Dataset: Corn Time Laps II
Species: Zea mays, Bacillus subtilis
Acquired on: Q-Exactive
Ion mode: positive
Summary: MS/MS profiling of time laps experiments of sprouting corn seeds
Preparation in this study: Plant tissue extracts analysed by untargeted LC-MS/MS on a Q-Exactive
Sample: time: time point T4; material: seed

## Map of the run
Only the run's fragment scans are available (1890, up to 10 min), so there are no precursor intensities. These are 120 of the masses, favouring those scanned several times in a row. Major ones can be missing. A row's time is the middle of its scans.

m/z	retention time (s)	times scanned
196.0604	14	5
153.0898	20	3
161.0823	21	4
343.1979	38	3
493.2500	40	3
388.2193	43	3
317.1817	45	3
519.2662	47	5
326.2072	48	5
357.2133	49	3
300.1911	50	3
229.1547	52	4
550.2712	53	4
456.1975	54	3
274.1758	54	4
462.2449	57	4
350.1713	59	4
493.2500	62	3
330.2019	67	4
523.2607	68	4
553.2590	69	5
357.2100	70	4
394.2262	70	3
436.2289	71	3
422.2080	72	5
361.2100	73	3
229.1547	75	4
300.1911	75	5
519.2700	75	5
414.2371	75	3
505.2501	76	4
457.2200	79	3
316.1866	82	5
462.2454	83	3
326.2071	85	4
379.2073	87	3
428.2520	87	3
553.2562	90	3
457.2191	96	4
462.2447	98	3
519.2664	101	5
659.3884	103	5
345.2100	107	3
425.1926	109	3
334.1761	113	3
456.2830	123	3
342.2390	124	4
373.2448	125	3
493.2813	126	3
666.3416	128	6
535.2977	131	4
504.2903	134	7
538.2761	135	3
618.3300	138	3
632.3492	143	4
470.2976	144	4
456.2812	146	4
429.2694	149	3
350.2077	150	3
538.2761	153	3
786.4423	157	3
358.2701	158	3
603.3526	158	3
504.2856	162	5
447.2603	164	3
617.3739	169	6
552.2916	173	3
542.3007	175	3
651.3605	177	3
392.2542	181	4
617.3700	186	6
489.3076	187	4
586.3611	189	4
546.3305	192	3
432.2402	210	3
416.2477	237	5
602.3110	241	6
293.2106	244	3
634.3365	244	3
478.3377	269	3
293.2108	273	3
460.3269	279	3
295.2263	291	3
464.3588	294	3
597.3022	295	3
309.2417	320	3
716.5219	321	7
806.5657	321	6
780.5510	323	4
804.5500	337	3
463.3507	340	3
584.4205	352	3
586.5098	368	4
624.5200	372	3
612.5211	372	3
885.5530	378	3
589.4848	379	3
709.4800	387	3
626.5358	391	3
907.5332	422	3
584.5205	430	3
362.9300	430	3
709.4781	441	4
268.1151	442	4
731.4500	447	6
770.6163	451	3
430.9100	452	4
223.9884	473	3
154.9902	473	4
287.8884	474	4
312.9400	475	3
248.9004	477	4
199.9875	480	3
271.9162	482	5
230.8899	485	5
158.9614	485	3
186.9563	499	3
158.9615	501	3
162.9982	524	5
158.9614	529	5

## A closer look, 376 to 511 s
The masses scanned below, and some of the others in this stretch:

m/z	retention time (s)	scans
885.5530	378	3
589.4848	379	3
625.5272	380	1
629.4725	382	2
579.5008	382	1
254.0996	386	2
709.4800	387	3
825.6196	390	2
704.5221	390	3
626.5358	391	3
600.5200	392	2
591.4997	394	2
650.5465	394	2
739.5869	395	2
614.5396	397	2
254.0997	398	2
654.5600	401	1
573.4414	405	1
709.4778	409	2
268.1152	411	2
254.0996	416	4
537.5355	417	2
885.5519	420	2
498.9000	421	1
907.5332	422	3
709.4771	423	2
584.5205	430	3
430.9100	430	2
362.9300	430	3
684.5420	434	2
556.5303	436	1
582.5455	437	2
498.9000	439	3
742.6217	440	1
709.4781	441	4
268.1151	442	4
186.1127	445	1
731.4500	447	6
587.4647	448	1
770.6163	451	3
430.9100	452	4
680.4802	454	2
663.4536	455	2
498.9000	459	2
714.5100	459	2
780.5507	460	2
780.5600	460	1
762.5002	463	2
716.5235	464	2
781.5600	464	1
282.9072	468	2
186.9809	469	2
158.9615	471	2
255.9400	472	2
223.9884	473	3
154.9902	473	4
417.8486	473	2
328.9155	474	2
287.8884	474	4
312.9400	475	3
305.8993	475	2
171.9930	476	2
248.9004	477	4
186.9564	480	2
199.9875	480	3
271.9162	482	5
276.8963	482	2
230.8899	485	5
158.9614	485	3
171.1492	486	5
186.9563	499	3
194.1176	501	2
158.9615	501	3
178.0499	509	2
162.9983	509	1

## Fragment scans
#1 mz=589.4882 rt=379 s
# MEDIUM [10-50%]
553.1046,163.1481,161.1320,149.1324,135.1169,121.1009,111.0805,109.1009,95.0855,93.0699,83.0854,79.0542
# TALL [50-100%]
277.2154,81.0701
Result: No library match. Formula: undetermined. By mass alone: 163.1481 C12H19+, 161.1320 C12H17+, 149.1324 C11H17+, 135.1169 C10H15+, 121.1009 C9H13+, 109.1009 C8H13+, 95.0855 C7H11+, 93.0699 C7H9+, 83.0854 C6H11+, 81.0701 C6H9+, 79.0542 C6H7+.

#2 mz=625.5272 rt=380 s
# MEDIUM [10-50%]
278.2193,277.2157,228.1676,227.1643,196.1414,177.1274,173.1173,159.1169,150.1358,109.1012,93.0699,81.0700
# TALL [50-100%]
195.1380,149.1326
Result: Tentative composition C37H70NO6+. The selected precursor is its M+1 isotope peak.

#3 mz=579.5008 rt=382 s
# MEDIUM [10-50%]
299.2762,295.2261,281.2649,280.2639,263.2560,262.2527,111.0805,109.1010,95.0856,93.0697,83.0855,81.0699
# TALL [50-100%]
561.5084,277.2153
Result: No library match. Formula: undetermined. By mass alone: 109.1010 C8H13+, 95.0856 C7H11+, 93.0697 C7H9+, 83.0855 C6H11+, 81.0699 C6H9+.

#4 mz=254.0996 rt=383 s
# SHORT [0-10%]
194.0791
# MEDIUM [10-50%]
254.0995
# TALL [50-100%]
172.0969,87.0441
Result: Tentatively 2-[acetyl(2-acetyloxyethyl)amino]ethyl acetate, CC(=O)OCCN(CCOC(C)=O)C(C)=O (C10H17NO5, [M+Na]+). Likely class: Carboxylic acids and derivatives.
Annotated peaks:
- m/z 254.0995 C10H17NNaO5+ precursor
- m/z 194.0791 C8H13NNaO3+ loss of C2H4O2
- m/z 172.0969 C8H14NO3+ loss of C2H3NaO2
- m/z 87.0441 C4H7O2+
Chance of each structure for C10H17NO5 [M+Na]+:
- 2-[acetyl(2-acetyloxyethyl)amino]ethyl acetate, CC(=O)OCCN(CCOC(C)=O)C(C)=O: 0.65
- something else: 0.35

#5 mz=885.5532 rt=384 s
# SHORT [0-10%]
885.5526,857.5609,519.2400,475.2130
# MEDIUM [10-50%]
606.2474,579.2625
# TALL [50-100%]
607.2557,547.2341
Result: Tentatively Pheophytin-b, C=Cc1c(C)c2cc3nc(c4c5[nH]c(cc6nc(cc1[nH]2)C(C=O)=C6CC)c(C)c5C(=O)C4C(=O)OC)C(CCC(=O)OCC=C(C)CCCC(C)CCCC(C)CCCC(C)C)C3C or a related isomer (C55H72N4O6, [M+H]+). Likely class: Tetrapyrroles and derivatives.
Annotated peaks:
- m/z 885.5526 C55H73N4O6+ precursor
- m/z 857.5609 C54H73N4O5+ loss of CO
- m/z 607.2557 C35H35N4O6+
- m/z 606.2474 C35H34N4O6+•
- m/z 579.2625 C34H35N4O5+
- m/z 547.2341 C33H31N4O4+
- m/z 519.2400 C32H31N4O3+

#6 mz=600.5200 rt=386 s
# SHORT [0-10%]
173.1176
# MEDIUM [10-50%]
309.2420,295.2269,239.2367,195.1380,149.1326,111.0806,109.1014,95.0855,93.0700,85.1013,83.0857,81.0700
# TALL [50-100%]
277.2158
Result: Tentative composition C35H70NO6+.
Annotated peaks:
- m/z 309.2420 C19H33O3+
- m/z 295.2269 C18H31O3+
- m/z 277.2158 C18H29O2+
- m/z 239.2367 C16H31O+
- m/z 195.1380 C12H19O2+
- m/z 173.1176 C9H17O3+
- m/z 149.1326 C11H17+
- m/z 111.0806 C7H11O+
- m/z 109.1014 C8H13+
- m/z 95.0855 C7H11+
- m/z 93.0700 C7H9+
- m/z 85.1013 C6H13+
- m/z 83.0857 C6H11+
- m/z 81.0700 C6H9+

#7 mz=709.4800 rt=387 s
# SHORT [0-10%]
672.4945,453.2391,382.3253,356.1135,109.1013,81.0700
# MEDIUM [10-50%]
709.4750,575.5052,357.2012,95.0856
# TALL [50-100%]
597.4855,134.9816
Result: Likely formula C38H71O8P ([M+Na]+, ion C38H71NaO8P+).

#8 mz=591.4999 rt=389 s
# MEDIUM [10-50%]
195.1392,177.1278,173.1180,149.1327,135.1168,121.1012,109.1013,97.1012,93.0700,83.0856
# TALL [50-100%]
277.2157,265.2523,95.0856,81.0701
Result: Tentative composition C37H67O5+. A better scan would help confirm this.
Annotated peaks:
- m/z 277.2157 C18H29O2+
- m/z 265.2523 C18H33O+
- m/z 195.1392 C12H19O2+
- m/z 177.1278 C12H17O+
- m/z 173.1180 C9H17O3+
- m/z 149.1327 C11H17+
- m/z 135.1168 C10H15+
- m/z 121.1012 C9H13+
- m/z 109.1013 C8H13+
- m/z 97.1012 C7H13+
- m/z 95.0856 C7H11+
- m/z 93.0700 C7H9+
- m/z 83.0856 C6H11+
- m/z 81.0701 C6H9+

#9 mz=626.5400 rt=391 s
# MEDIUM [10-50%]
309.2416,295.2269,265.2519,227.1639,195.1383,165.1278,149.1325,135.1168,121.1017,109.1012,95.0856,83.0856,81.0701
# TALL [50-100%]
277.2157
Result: Tentative composition C37H72NO6+.
Annotated peaks:
- m/z 309.2416 C19H33O3+
- m/z 295.2269 C18H31O3+
- m/z 277.2157 C18H29O2+
- m/z 265.2519 C18H33O+
- m/z 227.1639 C13H23O3+
- m/z 195.1383 C12H19O2+
- m/z 165.1278 C11H17O+
- m/z 149.1325 C11H17+
- m/z 135.1168 C10H15+
- m/z 121.1017 C9H13+
- m/z 109.1012 C8H13+
- m/z 95.0856 C7H11+
- m/z 83.0856 C6H11+
- m/z 81.0701 C6H9+

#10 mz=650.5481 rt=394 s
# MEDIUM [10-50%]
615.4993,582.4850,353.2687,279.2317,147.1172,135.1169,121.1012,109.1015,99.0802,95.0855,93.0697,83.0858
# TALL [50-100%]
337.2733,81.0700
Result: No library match. Tentative formulas, best first: C43H72NO3+, score 0.40. Mass differences fit C5H8 to 582.4850. By mass alone: 147.1172 C11H15+, 135.1169 C10H15+, 121.1012 C9H13+, 109.1015 C8H13+, 95.0855 C7H11+, 93.0697 C7H9+, 83.0858 C6H11+, 81.0700 C6H9+.

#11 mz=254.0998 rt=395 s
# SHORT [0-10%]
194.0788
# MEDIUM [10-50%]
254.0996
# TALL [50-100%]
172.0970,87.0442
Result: Tentatively 2-[acetyl(2-acetyloxyethyl)amino]ethyl acetate, CC(=O)OCCN(CCOC(C)=O)C(C)=O (C10H17NO5, [M+Na]+).
Annotated peaks:
- m/z 254.0996 C10H17NNaO5+ precursor
- m/z 194.0788 C8H13NNaO3+ loss of C2H4O2
- m/z 172.0970 C8H14NO3+ loss of C2H3NaO2
- m/z 87.0442 C4H7O2+
Chance of each structure for C10H17NO5 [M+Na]+:
- 2-[acetyl(2-acetyloxyethyl)amino]ethyl acetate, CC(=O)OCCN(CCOC(C)=O)C(C)=O: 0.65
- something else: 0.35

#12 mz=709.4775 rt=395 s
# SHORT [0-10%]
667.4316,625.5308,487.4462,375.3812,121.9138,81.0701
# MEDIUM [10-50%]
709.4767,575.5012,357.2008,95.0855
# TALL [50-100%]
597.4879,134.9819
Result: Likely formula C38H71O8P ([M+Na]+, ion C38H71NaO8P+).

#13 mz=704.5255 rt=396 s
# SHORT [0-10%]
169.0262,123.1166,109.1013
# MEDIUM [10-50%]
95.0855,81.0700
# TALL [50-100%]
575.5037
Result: Tentatively CCCCCC=CCC=CCCCCCCCC(=O)OC(COC(=O)CCCCCCCCCCCCCCC)COP(=O)(O)OC or a related isomer (C38H71O8P, [M+NH4]+). Likely class: Glycerophospholipids.
Annotated peaks:
- m/z 575.5037 C37H67O4+
- m/z 169.0262 C4H10O5P+
- m/z 123.1166 C9H15+
- m/z 109.1013 C8H13+
- m/z 95.0855 C7H11+
- m/z 81.0700 C6H9+

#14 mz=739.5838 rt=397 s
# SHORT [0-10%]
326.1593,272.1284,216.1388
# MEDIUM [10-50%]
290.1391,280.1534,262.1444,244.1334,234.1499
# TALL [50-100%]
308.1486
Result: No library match. Tentative formulas, best first: C42H79N2O8+, score 0.28.

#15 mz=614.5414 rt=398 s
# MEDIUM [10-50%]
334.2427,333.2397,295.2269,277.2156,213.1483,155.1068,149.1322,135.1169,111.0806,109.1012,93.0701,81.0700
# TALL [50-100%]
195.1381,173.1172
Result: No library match. Formula: undetermined. By mass alone: 149.1322 C11H17+, 135.1169 C10H15+, 109.1012 C8H13+, 93.0701 C7H9+, 81.0700 C6H9+.

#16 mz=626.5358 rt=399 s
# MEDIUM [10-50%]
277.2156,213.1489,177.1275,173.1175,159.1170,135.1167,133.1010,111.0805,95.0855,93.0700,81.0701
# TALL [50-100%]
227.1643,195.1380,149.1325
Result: Likely formula C37H68O6 ([M+NH4]+, ion C37H72NO6+).
Annotated peaks:
- m/z 277.2156 C18H29O2+
- m/z 227.1643 C13H23O3+
- m/z 213.1489 C12H21O3+
- m/z 195.1380 C12H19O2+
- m/z 177.1275 C12H17O+
- m/z 173.1175 C9H17O3+
- m/z 159.1170 C12H15+
- m/z 149.1325 C11H17+
- m/z 135.1167 C10H15+
- m/z 133.1010 C10H13+
- m/z 111.0805 C7H11O+
- m/z 95.0855 C7H11+
- m/z 93.0700 C7H9+
- m/z 81.0701 C6H9+

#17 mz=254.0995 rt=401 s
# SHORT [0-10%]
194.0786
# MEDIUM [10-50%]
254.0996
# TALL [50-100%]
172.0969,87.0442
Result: Tentatively 2-[acetyl(2-acetyloxyethyl)amino]ethyl acetate, CC(=O)OCCN(CCOC(C)=O)C(C)=O (C10H17NO5, [M+Na]+). Likely class: Carboxylic acids and derivatives.
Annotated peaks:
- m/z 254.0996 C10H17NNaO5+ precursor
- m/z 194.0786 C8H13NNaO3+ loss of C2H4O2
- m/z 172.0969 C8H14NO3+ loss of C2H3NaO2
- m/z 87.0442 C4H7O2+
Chance of each structure for C10H17NO5 [M+Na]+:
- 2-[acetyl(2-acetyloxyethyl)amino]ethyl acetate, CC(=O)OCCN(CCOC(C)=O)C(C)=O: 0.65
- something else: 0.35

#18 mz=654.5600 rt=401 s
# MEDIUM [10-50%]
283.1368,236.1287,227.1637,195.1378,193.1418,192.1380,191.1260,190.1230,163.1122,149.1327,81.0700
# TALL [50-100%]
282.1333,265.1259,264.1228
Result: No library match. Formula: undetermined. By mass alone: 163.1122 C11H15O+, 149.1327 C11H17+, 81.0700 C6H9+.

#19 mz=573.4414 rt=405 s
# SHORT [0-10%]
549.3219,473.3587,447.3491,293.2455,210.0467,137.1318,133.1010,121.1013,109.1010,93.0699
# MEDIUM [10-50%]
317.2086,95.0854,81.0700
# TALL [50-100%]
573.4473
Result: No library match. Formula: undetermined. By mass alone: 137.1318 C10H17+, 133.1010 C10H13+, 121.1013 C9H13+, 109.1010 C8H13+, 95.0854 C7H11+, 93.0699 C7H9+, 81.0700 C6H9+.

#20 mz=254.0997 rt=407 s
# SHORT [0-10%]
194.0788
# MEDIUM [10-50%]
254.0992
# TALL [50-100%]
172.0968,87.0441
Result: Tentatively 2-[acetyl(2-acetyloxyethyl)amino]ethyl acetate, CC(=O)OCCN(CCOC(C)=O)C(C)=O (C10H17NO5, [M+Na]+). Likely class: Carboxylic acids and derivatives.
Annotated peaks:
- m/z 254.0992 C10H17NNaO5+ precursor
- m/z 194.0788 C8H13NNaO3+ loss of C2H4O2
- m/z 172.0968 C8H14NO3+ loss of C2H3NaO2
- m/z 87.0441 C4H7O2+
Chance of each structure for C10H17NO5 [M+Na]+:
- 2-[acetyl(2-acetyloxyethyl)amino]ethyl acetate, CC(=O)OCCN(CCOC(C)=O)C(C)=O: 0.65
- something else: 0.35

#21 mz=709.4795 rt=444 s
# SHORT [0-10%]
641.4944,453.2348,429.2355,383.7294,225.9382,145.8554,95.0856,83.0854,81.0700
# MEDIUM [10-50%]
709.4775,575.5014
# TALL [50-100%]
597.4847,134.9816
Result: Likely formula C38H71O8P ([M+Na]+, ion C38H71NaO8P+).
Annotated peaks:
- m/z 709.4775 C38H71NaO8P+ precursor
- m/z 453.2348 C22H39NaO6P+
- m/z 429.2355 C20H39NaO6P+
- m/z 134.9816 CH5NaO4P+
- m/z 95.0856 C7H11+
- m/z 83.0854 C6H11+
- m/z 81.0700 C6H9+

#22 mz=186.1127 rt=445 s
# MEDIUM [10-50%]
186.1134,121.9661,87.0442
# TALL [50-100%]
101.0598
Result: Composition C9H16NO3+; not identified further.
Annotated peaks:
- m/z 186.1134 C9H16NO3+ precursor
- m/z 101.0598 C5H9O2+ loss of C4H7NO
- m/z 87.0442 C4H7O2+ loss of C5H9NO

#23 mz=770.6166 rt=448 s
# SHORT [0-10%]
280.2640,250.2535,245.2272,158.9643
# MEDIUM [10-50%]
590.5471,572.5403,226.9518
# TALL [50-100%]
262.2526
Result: [M+H]+ of HexCer 38:2;O3, C44H83NO9.
Annotated peaks:
- m/z 590.5471 C38H72NO3+
- m/z 572.5403 C38H70NO2+
- m/z 280.2640 C18H34NO+
- m/z 262.2526 C18H32N+
- m/z 250.2535 C17H32N+
- m/z 245.2272 C18H29+

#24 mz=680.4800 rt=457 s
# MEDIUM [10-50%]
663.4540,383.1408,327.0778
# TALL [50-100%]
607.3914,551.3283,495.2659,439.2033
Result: [M+NH4]+ of C42H63O4P: Tris(2,4-di-tert-butylphenyl)phosphate, CC(C)(C)c1ccc(OP(=O)(Oc2ccc(C(C)(C)C)cc2C(C)(C)C)Oc2ccc(C(C)(C)C)cc2C(C)(C)C)c(C(C)(C)C)c1, or an isomer much like it. Likely class: Organic phosphoric acids and derivatives.
Annotated peaks:
- m/z 663.4540 C42H64O4P+ loss of NH3
- m/z 607.3914 C38H56O4P+ loss of C4H11N
- m/z 551.3283 C34H48O4P+
- m/z 495.2659 C30H40O4P+
- m/z 439.2033 C26H32O4P+
- m/z 383.1408 C22H24O4P+
- m/z 327.0778 C18H16O4P+
Chance of each structure for C42H63O4P [M+NH4]+:
- Tris(2,4-di-tert-butylphenyl)phosphate, CC(C)(C)c1ccc(OP(=O)(Oc2ccc(C(C)(C)C)cc2C(C)(C)C)Oc2ccc(C(C)(C)C)cc2C(C)(C)C)c(C(C)(C)C)c1: 0.42
- something else: 0.58

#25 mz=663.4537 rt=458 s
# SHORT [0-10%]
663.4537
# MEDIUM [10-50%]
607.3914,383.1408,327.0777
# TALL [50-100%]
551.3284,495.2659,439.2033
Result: Appears at about the same time as scan 24, and together they fit one molecule, C42H63O4P, as [M+NH4]+ there and [M+H]+ here. [M+H]+ of Tris(2,4-di-tert-butylphenyl)phosphate (C42H63O4P); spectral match. CC(C)(C)c1ccc(OP(=O)(Oc2ccc(C(C)(C)C)cc2C(C)(C)C)Oc2ccc(C(C)(C)C)cc2C(C)(C)C)c(C(C)(C)C)c1. Class: Organic acids and derivatives / Organic phosphoric acids and derivatives.
Annotated peaks:
- m/z 663.4537 C42H64O4P+ precursor
- m/z 607.3914 C38H56O4P+ loss of C4H8
- m/z 551.3284 C34H48O4P+
- m/z 495.2659 C30H40O4P+
- m/z 439.2033 C26H32O4P+
- m/z 383.1408 C22H24O4P+

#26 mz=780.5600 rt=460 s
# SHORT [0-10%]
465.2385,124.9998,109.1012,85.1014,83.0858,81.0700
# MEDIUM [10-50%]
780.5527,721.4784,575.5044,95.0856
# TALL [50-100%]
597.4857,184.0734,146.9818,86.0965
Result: Tentative composition C44H79NO8P+. Likely class: Glycerophospholipids.
Annotated peaks:
- m/z 780.5527 C44H79NO8P+ precursor
- m/z 721.4784 C41H70O8P+ loss of C3H9N
- m/z 575.5044 C37H67O4+
- m/z 465.2385 C25H38O6P+
- m/z 184.0734 C5H15NO4P+
- m/z 124.9998 C2H6O4P+
- m/z 109.1012 C8H13+
- m/z 95.0856 C7H11+
- m/z 86.0965 C5H12N+
- m/z 85.1014 C6H13+
- m/z 83.0858 C6H11+
- m/z 81.0700 C6H9+

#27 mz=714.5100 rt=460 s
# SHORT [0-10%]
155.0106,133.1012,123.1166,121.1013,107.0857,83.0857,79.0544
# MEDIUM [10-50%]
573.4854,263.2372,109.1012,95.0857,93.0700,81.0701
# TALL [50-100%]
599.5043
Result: Composition C39H73NO8P+; not identified further. Likely class: Glycerophospholipids.
Annotated peaks:
- m/z 573.4854 C37H65O4+
- m/z 263.2372 C18H31O+
- m/z 155.0106 C3H8O5P+
- m/z 133.1012 C10H13+
- m/z 123.1166 C9H15+
- m/z 121.1013 C9H13+
- m/z 109.1012 C8H13+
- m/z 107.0857 C8H11+
- m/z 95.0857 C7H11+
- m/z 93.0700 C7H9+
- m/z 83.0857 C6H11+
- m/z 81.0701 C6H9+
- m/z 79.0544 C6H7+

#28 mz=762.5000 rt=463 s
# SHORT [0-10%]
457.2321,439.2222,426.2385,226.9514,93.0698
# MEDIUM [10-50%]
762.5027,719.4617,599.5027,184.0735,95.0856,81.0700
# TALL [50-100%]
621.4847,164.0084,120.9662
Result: Composition C41H74NNaO8P+; not identified further. Likely class: Glycerophospholipids.
Annotated peaks:
- m/z 762.5027 C41H74NNaO8P+ precursor
- m/z 719.4617 C39H69NaO8P+ loss of C2H5N
- m/z 621.4847 C39H66NaO4+
- m/z 164.0084 C2H8NNaO4P+
- m/z 95.0856 C7H11+
- m/z 93.0698 C7H9+
- m/z 81.0700 C6H9+

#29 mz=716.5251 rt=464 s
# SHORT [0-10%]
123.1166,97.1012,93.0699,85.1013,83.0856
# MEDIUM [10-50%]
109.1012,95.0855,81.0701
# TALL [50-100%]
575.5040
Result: Level 3: PE 34:2 | C39H74NO8P | [M+H]+.
Annotated peaks:
- m/z 575.5040 C37H67O4+
- m/z 123.1166 C9H15+
- m/z 109.1012 C8H13+
- m/z 97.1012 C7H13+
- m/z 95.0855 C7H11+
- m/z 93.0699 C7H9+
- m/z 85.1013 C6H13+
- m/z 83.0856 C6H11+
- m/z 81.0701 C6H9+

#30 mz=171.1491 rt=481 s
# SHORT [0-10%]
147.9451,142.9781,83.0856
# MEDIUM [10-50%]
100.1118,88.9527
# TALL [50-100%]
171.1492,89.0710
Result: Likely formula C9H18N2O ([M+H]+, ion C9H19N2O+).
Annotated peaks:
- m/z 171.1492 C9H19N2O+ precursor
- m/z 100.1118 C6H14N+ loss of C3H5NO
- m/z 89.0710 C3H9N2O+ loss of C6H10
- m/z 83.0856 C6H11+ loss of C3H8N2O
Chance of each structure for C9H18N2O [M+H]+:
- 2-amino-N-cyclohexylpropanamide, CC(N)C(=O)NC1CCCCC1: 0.04
- 2-(methylamino)-N-(1-methylcyclopentyl)acetamide, CNCC(=O)NC1(C)CCCC1: 0.04
- 1-Cyclohexyl-3-ethylurea, CCNC(=O)NC1CCCCC1: 0.04
- something else: 0.88

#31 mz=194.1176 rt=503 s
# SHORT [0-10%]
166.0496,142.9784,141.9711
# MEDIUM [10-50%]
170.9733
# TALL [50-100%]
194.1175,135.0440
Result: Composition C11H16NO2+; not identified further.
Annotated peaks:
- m/z 194.1175 C11H16NO2+ precursor
- m/z 135.0440 C8H7O2+ loss of C3H9N

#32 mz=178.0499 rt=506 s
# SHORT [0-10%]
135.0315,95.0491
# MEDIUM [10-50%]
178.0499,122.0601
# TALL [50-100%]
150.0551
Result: Likely formula C9H7NO3 ([M+H]+, ion C9H8NO3+).
Annotated peaks:
- m/z 178.0499 C9H8NO3+ precursor
- m/z 150.0551 C8H8NO2+ loss of CO
- m/z 122.0601 C7H8NO+ loss of C2O2
- m/z 95.0491 C6H7O+ loss of C3HNO2
Chance of each structure for C9H7NO3 [M+H]+:
- 5-Methoxyisatin, COc1ccc2c(c1)C(=O)C(=O)N2: 0.18
- something else: 0.82

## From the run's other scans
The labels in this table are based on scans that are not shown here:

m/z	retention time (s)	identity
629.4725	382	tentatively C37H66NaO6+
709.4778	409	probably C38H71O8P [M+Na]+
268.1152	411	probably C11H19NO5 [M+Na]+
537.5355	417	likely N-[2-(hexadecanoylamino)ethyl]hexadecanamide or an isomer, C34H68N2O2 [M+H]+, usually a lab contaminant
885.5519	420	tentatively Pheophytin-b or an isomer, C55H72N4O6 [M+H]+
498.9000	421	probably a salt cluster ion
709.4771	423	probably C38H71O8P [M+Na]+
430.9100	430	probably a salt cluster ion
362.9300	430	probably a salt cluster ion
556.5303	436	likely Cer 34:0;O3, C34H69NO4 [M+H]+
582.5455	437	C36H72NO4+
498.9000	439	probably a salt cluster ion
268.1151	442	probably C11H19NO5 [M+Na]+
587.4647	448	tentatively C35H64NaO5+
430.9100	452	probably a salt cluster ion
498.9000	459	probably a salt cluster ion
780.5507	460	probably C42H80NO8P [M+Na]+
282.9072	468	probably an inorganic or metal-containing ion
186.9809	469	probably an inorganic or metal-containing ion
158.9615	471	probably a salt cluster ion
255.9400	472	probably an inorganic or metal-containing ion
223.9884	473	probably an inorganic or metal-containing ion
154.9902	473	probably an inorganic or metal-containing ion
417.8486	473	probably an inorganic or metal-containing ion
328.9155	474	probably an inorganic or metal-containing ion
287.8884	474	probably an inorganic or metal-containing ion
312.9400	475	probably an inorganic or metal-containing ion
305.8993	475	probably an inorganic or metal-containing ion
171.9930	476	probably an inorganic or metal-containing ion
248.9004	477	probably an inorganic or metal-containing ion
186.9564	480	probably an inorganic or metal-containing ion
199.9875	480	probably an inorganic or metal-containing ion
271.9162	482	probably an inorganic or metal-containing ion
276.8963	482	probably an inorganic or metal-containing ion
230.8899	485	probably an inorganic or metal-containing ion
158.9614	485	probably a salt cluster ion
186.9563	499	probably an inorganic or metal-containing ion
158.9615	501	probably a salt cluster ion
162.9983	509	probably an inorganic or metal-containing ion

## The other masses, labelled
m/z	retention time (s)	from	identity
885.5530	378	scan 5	tentatively Pheophytin-b or an isomer, C55H72N4O6 [M+H]+
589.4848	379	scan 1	unknown
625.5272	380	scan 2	perhaps an isotope peak of C37H70NO6+
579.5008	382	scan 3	unknown
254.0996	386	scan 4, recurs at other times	tentatively 2-[acetyl(2-acetyloxyethyl)amino]ethyl acetate, C10H17NO5 [M+Na]+, usually a lab contaminant (perhaps background, or a peak's tail)
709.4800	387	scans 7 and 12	probably C38H71O8P [M+Na]+
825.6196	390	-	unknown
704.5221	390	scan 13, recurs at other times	tentatively CCCCCC=CCC=CCCCCCCCC(=O)OC(COC(=O)CCCCCCCCCCCCCCC)COP(=O)(O)OC or an isomer, C38H71O8P [M+NH4]+ (perhaps background, or a peak's tail)
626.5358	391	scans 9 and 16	probably C37H68O6 [M+NH4]+
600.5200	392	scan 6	tentatively C35H70NO6+
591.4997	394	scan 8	tentatively C37H67O5+
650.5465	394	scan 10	unknown
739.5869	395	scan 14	unknown
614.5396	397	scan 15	unknown
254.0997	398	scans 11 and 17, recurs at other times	tentatively 2-[acetyl(2-acetyloxyethyl)amino]ethyl acetate, C10H17NO5 [M+Na]+, usually a lab contaminant (perhaps background, or a peak's tail)
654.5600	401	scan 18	unknown
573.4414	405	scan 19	unknown
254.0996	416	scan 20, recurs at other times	tentatively 2-[acetyl(2-acetyloxyethyl)amino]ethyl acetate, C10H17NO5 [M+Na]+, usually a lab contaminant (perhaps background, or a peak's tail)
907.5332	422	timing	probably [M+Na]+ of the molecule that gives 885.5519 (tentatively Pheophytin-b or an isomer)
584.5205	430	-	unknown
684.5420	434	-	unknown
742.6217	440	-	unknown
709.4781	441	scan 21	probably C38H71O8P [M+Na]+
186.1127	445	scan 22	C9H16NO3+
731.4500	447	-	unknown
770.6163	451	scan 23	HexCer 38:2;O3, C44H83NO9 [M+H]+
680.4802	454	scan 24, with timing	probably [M+NH4]+ of the molecule that gives 663.4536 (putatively Tris(2,4-di-tert-butylphenyl)phosphate), usually a lab contaminant
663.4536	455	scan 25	putatively Tris(2,4-di-tert-butylphenyl)phosphate, C42H63O4P [M+H]+, usually a lab contaminant
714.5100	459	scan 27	C39H73NO8P+
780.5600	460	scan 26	tentatively C44H79NO8P+
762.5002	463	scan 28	C41H74NNaO8P+
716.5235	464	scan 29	PE 34:2, C39H74NO8P [M+H]+
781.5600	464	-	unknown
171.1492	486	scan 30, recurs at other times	probably C9H18N2O [M+H]+ (perhaps background, or a peak's tail)
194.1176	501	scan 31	C11H16NO2+
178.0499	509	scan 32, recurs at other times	probably C9H7NO3 [M+H]+ (perhaps background, or a peak's tail)

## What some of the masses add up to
- At 420 s, 2 masses probably come from one molecule, tentatively Pheophytin-b or an isomer (C55H72N4O6): 885.5519 [M+H]+ and 907.5332 [M+Na]+.
- At 455 s, 2 masses probably come from one molecule, putatively Tris(2,4-di-tert-butylphenyl)phosphate (C42H63O4P), usually a lab contaminant: 663.4536 [M+H]+ and 680.4802 [M+NH4]+.